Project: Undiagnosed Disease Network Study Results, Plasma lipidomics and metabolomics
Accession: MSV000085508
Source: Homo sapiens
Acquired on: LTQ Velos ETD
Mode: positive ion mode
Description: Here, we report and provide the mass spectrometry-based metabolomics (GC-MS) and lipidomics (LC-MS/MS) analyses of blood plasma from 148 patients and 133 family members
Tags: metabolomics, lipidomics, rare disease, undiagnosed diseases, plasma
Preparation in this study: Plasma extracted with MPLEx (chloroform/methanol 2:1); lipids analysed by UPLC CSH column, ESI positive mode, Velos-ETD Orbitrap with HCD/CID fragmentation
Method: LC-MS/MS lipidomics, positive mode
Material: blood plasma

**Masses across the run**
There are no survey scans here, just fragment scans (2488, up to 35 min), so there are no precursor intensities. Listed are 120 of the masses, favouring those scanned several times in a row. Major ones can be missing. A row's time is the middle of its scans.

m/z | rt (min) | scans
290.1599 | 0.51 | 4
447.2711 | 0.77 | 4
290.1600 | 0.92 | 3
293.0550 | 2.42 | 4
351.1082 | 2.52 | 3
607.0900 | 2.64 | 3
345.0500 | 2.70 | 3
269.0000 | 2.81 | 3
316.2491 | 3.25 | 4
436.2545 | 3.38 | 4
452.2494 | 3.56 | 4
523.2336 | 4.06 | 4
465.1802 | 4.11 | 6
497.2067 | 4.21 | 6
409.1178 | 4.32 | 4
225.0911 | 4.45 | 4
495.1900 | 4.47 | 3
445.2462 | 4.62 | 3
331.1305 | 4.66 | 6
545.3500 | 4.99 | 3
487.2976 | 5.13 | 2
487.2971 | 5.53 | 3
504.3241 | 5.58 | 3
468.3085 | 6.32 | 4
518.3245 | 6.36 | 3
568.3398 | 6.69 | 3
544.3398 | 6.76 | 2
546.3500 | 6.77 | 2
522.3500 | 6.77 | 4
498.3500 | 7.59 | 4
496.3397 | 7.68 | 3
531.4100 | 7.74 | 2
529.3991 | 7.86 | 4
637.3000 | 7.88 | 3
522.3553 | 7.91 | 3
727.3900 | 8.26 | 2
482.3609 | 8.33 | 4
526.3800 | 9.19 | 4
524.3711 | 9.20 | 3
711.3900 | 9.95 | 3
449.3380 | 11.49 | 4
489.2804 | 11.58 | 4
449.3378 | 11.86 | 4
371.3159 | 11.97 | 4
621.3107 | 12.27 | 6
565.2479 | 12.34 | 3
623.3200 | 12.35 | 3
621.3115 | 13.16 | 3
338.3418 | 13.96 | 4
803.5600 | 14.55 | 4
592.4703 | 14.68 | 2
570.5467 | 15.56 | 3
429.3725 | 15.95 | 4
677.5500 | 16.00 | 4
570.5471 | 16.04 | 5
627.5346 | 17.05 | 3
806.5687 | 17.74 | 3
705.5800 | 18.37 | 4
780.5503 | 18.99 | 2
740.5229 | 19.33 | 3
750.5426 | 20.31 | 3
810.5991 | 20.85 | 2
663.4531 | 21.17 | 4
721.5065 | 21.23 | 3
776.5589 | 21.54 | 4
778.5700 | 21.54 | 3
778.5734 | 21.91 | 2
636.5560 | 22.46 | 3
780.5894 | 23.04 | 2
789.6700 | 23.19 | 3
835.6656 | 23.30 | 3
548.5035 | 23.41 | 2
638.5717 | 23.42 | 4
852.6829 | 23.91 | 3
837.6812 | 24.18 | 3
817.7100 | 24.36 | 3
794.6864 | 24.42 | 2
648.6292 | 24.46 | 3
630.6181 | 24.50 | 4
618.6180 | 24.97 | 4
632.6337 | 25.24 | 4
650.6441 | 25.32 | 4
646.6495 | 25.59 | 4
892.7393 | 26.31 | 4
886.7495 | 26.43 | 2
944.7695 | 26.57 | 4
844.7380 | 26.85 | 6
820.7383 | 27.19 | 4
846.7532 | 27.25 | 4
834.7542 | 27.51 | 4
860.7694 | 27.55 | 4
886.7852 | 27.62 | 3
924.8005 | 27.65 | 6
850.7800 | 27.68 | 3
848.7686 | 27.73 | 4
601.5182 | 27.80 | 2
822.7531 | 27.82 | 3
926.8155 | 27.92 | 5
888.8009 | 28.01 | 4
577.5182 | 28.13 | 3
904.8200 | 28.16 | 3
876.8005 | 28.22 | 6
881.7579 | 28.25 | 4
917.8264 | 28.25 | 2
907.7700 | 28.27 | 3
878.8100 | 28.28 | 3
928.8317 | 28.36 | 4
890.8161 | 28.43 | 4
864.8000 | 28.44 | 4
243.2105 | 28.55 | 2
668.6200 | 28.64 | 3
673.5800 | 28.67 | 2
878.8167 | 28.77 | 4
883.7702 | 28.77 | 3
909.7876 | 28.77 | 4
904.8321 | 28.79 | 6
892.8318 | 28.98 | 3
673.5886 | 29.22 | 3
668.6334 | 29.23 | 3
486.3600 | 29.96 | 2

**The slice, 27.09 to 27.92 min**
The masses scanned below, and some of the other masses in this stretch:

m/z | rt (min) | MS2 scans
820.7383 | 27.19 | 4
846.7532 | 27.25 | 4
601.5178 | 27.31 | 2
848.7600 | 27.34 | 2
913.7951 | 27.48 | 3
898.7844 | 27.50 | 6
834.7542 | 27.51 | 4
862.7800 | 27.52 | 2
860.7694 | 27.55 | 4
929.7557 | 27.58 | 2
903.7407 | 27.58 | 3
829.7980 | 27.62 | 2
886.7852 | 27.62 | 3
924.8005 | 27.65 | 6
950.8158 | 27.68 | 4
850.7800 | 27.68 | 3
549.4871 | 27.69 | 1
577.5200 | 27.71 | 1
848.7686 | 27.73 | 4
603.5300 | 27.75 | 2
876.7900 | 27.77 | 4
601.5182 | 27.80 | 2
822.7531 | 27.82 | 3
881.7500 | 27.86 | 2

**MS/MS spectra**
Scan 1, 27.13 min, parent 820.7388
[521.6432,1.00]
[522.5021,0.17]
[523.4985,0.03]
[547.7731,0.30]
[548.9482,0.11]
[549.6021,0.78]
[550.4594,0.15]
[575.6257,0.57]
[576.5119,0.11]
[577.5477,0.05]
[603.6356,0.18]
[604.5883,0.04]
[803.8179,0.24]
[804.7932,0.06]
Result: The ion is C51H98NO6+. This scan alone may not settle the call.

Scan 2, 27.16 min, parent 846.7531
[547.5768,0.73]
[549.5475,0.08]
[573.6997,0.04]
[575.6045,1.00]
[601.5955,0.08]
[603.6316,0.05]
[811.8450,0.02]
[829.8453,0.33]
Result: The ion is C53H100NO6+. This scan alone may not settle the call.

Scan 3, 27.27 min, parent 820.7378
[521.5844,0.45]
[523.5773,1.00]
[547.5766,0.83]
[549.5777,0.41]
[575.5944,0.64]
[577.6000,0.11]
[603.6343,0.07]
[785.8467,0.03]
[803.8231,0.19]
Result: The ion is C51H98NO6+. This scan alone may not settle the call.

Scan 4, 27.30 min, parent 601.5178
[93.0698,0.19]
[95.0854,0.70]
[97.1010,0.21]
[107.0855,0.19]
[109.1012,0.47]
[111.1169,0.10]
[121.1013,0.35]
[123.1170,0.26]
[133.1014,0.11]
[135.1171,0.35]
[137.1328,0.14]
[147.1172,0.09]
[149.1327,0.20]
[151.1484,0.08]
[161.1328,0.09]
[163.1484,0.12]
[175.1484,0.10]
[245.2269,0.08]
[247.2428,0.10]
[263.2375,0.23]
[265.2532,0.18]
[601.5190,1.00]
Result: C39H69O4+; most likely C39H70O5 as [M+H-H2O]+. No structure assigned. (p = 0.85).
Peak formulas, by exact mass:
93.0698: C7H9+
95.0854: C7H11+
97.1010: C7H13+
107.0855: C8H11+
109.1012: C8H13+
111.1169: C8H15+
121.1013: C9H13+
123.1170: C9H15+
133.1014: C10H13+
135.1171: C10H15+
137.1328: C10H17+
147.1172: C11H15+
149.1327: C11H17+
151.1484: C11H19+
161.1328: C12H17+
163.1484: C12H19+
175.1484: C13H19+
245.2269: C18H29+
247.2428: C18H31+
263.2375: C18H31O+
265.2532: C18H33O+
601.5190: precursor

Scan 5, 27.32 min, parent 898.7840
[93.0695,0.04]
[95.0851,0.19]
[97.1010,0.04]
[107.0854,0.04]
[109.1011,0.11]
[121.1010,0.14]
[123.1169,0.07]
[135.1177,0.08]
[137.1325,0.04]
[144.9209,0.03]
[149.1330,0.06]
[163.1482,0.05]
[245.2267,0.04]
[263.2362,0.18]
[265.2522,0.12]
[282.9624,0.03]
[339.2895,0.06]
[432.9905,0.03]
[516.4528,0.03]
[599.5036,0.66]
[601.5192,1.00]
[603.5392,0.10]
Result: Level 3: TG 54:5 | C57H100O6 | [M+NH4]+. Sum composition; the individual chains are not resolved.
Peak formulas, by exact mass:
93.0695: C7H9+
95.0851: C7H11+
97.1010: C7H13+
107.0854: C8H11+
109.1011: C8H13+
121.1010: C9H13+
123.1169: C9H15+
135.1177: C10H15+
137.1325: C10H17+
149.1330: C11H17+
163.1482: C12H19+
245.2267: C18H29+
263.2362: C18H31O+
265.2522: C18H33O+
339.2895: C21H39O3+
599.5036: C39H67O4+
601.5192: C39H69O4+

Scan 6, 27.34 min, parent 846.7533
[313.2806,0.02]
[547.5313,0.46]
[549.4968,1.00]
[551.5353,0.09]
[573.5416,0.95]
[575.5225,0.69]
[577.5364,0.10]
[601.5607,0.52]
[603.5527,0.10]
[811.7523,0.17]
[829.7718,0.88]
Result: Best ion formula, uncertain: C53H100NO6+.

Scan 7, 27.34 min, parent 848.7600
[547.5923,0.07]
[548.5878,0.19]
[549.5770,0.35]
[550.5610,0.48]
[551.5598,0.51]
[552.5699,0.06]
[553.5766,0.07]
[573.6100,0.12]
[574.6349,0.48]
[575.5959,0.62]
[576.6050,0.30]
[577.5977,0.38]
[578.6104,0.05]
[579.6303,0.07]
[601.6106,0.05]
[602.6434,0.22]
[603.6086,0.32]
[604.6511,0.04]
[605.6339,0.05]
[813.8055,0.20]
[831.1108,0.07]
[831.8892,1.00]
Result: Best ion formula, uncertain: C53H100NO6+. What was isolated is the M+2 isotope of that ion.

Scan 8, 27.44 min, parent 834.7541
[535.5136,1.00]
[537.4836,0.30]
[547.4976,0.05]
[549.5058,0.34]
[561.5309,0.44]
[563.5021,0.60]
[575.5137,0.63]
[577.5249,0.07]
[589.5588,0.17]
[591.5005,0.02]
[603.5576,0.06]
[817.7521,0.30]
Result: The ion is C52H100NO6+. This scan alone may not settle the call.

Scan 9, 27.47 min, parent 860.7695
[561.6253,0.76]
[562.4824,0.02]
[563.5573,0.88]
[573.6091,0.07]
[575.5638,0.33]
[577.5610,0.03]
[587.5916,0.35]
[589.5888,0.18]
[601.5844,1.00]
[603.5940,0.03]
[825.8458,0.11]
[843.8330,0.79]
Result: The ion is C54H102NO6+. This scan alone may not settle the call.

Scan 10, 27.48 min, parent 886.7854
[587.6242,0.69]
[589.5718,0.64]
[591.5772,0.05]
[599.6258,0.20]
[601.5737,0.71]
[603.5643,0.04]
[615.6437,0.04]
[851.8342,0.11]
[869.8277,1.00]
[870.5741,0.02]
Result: The ion is C56H104NO6+. This scan alone may not settle the call.

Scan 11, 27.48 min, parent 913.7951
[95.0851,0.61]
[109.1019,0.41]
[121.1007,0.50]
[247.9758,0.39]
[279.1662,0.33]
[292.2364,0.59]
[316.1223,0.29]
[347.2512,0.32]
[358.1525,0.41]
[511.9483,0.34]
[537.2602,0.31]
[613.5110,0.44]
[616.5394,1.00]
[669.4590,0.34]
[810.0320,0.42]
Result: Best ion formula, uncertain: C57H105N2O6+. This ion alone may not settle the call.

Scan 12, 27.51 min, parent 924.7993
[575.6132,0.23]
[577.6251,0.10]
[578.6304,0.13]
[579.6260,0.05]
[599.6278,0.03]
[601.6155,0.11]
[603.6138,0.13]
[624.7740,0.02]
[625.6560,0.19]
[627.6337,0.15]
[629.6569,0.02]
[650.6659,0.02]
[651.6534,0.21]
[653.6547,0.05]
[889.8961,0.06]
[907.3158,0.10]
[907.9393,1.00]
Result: Best ion formula, uncertain: C59H106NO6+.

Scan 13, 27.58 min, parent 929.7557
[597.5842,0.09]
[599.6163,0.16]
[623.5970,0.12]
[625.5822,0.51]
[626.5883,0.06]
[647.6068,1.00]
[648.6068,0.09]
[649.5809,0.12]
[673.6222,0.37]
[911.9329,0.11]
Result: The ion is C59H102NaO6+. This scan alone may not settle the call.

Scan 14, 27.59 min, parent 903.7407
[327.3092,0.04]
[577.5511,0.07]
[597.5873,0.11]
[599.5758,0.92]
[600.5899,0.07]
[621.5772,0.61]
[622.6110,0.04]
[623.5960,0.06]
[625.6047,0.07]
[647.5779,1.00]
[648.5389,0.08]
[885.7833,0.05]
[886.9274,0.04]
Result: This mass peaks at the same time as that of scan 5, and together they fit one molecule, C57H100O6, as [M+NH4]+ there and [M+Na]+ here. That would make the ion C57H100NaO6+.
Peak formulas, by exact mass:
577.5511: C36H74NaO3+
621.5772: C38H78NaO4+
623.5960: C40H79O4+
647.5779: C45H75O2+

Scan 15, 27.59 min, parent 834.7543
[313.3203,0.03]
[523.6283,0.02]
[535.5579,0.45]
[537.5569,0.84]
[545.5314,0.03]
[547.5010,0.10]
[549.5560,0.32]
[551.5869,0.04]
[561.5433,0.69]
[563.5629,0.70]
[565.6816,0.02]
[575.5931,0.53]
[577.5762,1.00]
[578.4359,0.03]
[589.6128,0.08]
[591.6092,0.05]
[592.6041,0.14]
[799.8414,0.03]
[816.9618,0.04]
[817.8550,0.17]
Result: The ion is C52H100NO6+. This scan alone may not settle the call.

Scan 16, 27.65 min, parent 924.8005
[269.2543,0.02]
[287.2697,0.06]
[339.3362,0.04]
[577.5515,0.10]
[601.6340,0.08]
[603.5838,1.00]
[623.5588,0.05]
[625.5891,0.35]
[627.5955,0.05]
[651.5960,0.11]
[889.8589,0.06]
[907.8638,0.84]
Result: Best ion formula, uncertain: C59H106NO6+.

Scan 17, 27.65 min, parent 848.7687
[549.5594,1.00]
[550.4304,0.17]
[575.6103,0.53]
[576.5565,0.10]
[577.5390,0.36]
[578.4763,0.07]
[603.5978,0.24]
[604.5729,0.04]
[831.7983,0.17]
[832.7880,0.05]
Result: Best ion formula, uncertain: C53H102NO6+. (p = 0.64).
Peak formulas, by exact mass:
549.5594: C37H73O2+
575.6103: C40H79O+
578.4763: C35H64NO5+

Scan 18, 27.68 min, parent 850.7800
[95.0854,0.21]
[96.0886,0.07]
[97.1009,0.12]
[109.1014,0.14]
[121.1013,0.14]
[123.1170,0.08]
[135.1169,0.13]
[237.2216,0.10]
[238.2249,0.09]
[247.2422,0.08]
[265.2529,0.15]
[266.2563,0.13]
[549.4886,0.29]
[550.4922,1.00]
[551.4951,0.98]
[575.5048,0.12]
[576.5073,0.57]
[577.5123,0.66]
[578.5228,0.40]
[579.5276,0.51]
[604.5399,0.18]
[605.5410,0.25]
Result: Best ion formula, uncertain: C53H102NO6+. What was isolated is the M+2 isotope of that ion.

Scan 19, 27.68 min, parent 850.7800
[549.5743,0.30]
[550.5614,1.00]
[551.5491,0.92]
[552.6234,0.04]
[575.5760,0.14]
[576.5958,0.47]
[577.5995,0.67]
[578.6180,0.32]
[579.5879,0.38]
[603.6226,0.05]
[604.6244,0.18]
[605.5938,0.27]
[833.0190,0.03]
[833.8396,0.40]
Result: Best ion formula, uncertain: C53H102NO6+. What was isolated is the M+2 isotope of that ion.

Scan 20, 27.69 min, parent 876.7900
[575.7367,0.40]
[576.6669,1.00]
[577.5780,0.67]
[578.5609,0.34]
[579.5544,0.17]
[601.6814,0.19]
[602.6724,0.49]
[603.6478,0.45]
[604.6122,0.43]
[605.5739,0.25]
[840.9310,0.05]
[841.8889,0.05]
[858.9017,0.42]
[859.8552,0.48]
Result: Best ion formula, uncertain: C55H104NO6+. What was isolated is the M+2 isotope of that ion.

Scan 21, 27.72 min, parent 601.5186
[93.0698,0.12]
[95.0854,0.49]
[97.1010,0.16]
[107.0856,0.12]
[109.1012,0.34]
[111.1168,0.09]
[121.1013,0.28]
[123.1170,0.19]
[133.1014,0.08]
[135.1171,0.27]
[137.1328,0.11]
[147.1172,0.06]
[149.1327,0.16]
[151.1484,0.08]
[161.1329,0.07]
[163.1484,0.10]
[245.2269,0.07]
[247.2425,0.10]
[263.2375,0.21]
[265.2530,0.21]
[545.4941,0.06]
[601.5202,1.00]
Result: Best ion formula, uncertain: C39H69O4+. (p = 0.85).
Peak formulas, by exact mass:
93.0698: C7H9+
95.0854: C7H11+
97.1010: C7H13+
107.0856: C8H11+
109.1012: C8H13+
111.1168: C8H15+
121.1013: C9H13+
123.1170: C9H15+
133.1014: C10H13+
135.1171: C10H15+
137.1328: C10H17+
147.1172: C11H15+
149.1327: C11H17+
151.1484: C11H19+
161.1329: C12H17+
163.1484: C12H19+
245.2269: C18H29+
247.2425: C18H31+
263.2375: C18H31O+
265.2530: C18H33O+
545.4941: C36H65O3+ (loss of C3H4O)
601.5202: precursor

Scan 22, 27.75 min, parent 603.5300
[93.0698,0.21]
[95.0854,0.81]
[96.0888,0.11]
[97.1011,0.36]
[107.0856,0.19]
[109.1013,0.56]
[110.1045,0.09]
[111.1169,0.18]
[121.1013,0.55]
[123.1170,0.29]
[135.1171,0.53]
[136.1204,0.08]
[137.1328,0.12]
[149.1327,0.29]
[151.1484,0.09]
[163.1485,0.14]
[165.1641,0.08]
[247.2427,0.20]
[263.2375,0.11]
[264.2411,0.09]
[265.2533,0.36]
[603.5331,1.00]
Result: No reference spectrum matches. Tentative formulas, best first: C34H71N2O6+ 0.65. Under C34H71N2O6+: assigned ions: 265.2533 C18H33O+, 263.2375 C18H31O+, 247.2427 C18H31+, 165.1641 C12H21+, 163.1485 C12H19+, 151.1484 C11H19+, 149.1327 C11H17+, 137.1328 C10H17+, 135.1171 C10H15+, 123.1170 C9H15+, 121.1013 C9H13+, 111.1169 C8H15+, 109.1013 C8H13+, 107.0856 C8H11+, 97.1011 C7H13+, 95.0854 C7H11+, 93.0698 C7H9+.

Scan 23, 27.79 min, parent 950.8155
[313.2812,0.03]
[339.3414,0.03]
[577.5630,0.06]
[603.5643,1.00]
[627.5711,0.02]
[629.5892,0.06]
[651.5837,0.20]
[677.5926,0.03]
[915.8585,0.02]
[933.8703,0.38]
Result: The ion is C61H108NO6+. This scan alone may not settle the call.

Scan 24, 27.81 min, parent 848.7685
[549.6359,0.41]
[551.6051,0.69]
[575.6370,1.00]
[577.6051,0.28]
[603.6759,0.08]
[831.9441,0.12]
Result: Best ion formula, uncertain: C53H102NO6+. This scan alone may not settle the call. (p = 0.84).
Peak formulas, by exact mass:
549.6359: C39H81+

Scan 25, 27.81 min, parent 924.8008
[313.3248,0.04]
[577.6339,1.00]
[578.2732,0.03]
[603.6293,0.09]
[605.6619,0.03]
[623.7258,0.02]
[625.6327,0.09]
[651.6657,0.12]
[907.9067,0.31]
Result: Best ion formula, uncertain: C59H106NO6+.

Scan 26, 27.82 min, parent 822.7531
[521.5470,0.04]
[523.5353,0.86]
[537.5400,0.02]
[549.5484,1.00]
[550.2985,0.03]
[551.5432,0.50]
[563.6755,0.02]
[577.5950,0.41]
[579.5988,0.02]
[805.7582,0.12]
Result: Best ion formula, uncertain: C51H100NO6+. This scan alone may not settle the call.

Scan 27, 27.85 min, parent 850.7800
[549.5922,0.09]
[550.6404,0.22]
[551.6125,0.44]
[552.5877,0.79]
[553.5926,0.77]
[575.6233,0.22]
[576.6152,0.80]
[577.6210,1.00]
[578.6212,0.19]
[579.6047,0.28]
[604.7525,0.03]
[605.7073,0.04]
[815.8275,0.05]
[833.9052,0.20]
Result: Best ion formula, uncertain: C53H102NO6+. What was isolated is the M+2 isotope of that ion.

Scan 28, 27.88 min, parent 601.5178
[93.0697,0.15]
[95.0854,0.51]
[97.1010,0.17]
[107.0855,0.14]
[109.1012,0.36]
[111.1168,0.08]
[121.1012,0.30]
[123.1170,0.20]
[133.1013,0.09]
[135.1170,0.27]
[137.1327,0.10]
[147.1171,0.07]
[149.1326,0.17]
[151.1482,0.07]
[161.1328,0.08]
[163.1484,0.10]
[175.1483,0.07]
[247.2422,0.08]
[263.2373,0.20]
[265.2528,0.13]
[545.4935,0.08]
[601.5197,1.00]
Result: C39H69O4+; most likely C39H70O5 as [M+H-H2O]+. No structure assigned. (p = 0.85).
Peak formulas, by exact mass:
93.0697: C7H9+
95.0854: C7H11+
97.1010: C7H13+
107.0855: C8H11+
109.1012: C8H13+
111.1168: C8H15+
121.1012: C9H13+
123.1170: C9H15+
133.1013: C10H13+
135.1170: C10H15+
137.1327: C10H17+
147.1171: C11H15+
149.1326: C11H17+
151.1482: C11H19+
161.1328: C12H17+
163.1484: C12H19+
175.1483: C13H19+
247.2422: C18H31+
263.2373: C18H31O+
265.2528: C18H33O+
545.4935: C36H65O3+ (loss of C3H4O)
601.5197: precursor

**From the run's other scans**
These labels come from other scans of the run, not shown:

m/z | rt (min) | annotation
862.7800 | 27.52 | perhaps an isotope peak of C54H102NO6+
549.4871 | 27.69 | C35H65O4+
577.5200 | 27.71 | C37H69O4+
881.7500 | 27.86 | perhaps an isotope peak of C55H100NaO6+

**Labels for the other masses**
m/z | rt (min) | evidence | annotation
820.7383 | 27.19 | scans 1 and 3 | probably C51H98NO6+
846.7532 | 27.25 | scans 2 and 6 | probably C53H100NO6+
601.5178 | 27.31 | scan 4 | probably C39H70O5 [M+H-H2O]+
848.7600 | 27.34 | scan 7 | perhaps an isotope peak of C53H100NO6+
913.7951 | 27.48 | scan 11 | tentatively C57H105N2O6+
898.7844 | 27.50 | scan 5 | TG 54:5, C57H100O6 [M+NH4]+
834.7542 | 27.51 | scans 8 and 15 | probably C52H100NO6+
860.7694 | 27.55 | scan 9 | probably C54H102NO6+
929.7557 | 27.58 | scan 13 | probably C59H102NaO6+
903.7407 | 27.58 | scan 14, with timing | probably [M+Na]+ of the molecule that gives 898.7844 (TG 54:5)
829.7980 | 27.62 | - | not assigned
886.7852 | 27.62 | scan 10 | probably C56H104NO6+
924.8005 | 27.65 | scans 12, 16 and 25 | tentatively C59H106NO6+
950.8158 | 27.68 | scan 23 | probably C61H108NO6+
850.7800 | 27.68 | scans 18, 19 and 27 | perhaps an isotope peak of C53H102NO6+
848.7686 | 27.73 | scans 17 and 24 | tentatively C53H102NO6+
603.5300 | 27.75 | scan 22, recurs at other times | not assigned (perhaps background, or a peak's tail)
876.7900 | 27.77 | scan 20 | perhaps an isotope peak of C55H104NO6+
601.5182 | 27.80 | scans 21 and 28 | probably C39H70O5 [M+H-H2O]+
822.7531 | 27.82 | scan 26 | tentatively C51H100NO6+

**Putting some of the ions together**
- At 27.50 min, 2 masses probably come from one molecule, TG 54:5 (C57H100O6): 898.7844 [M+NH4]+ and 903.7407 [M+Na]+.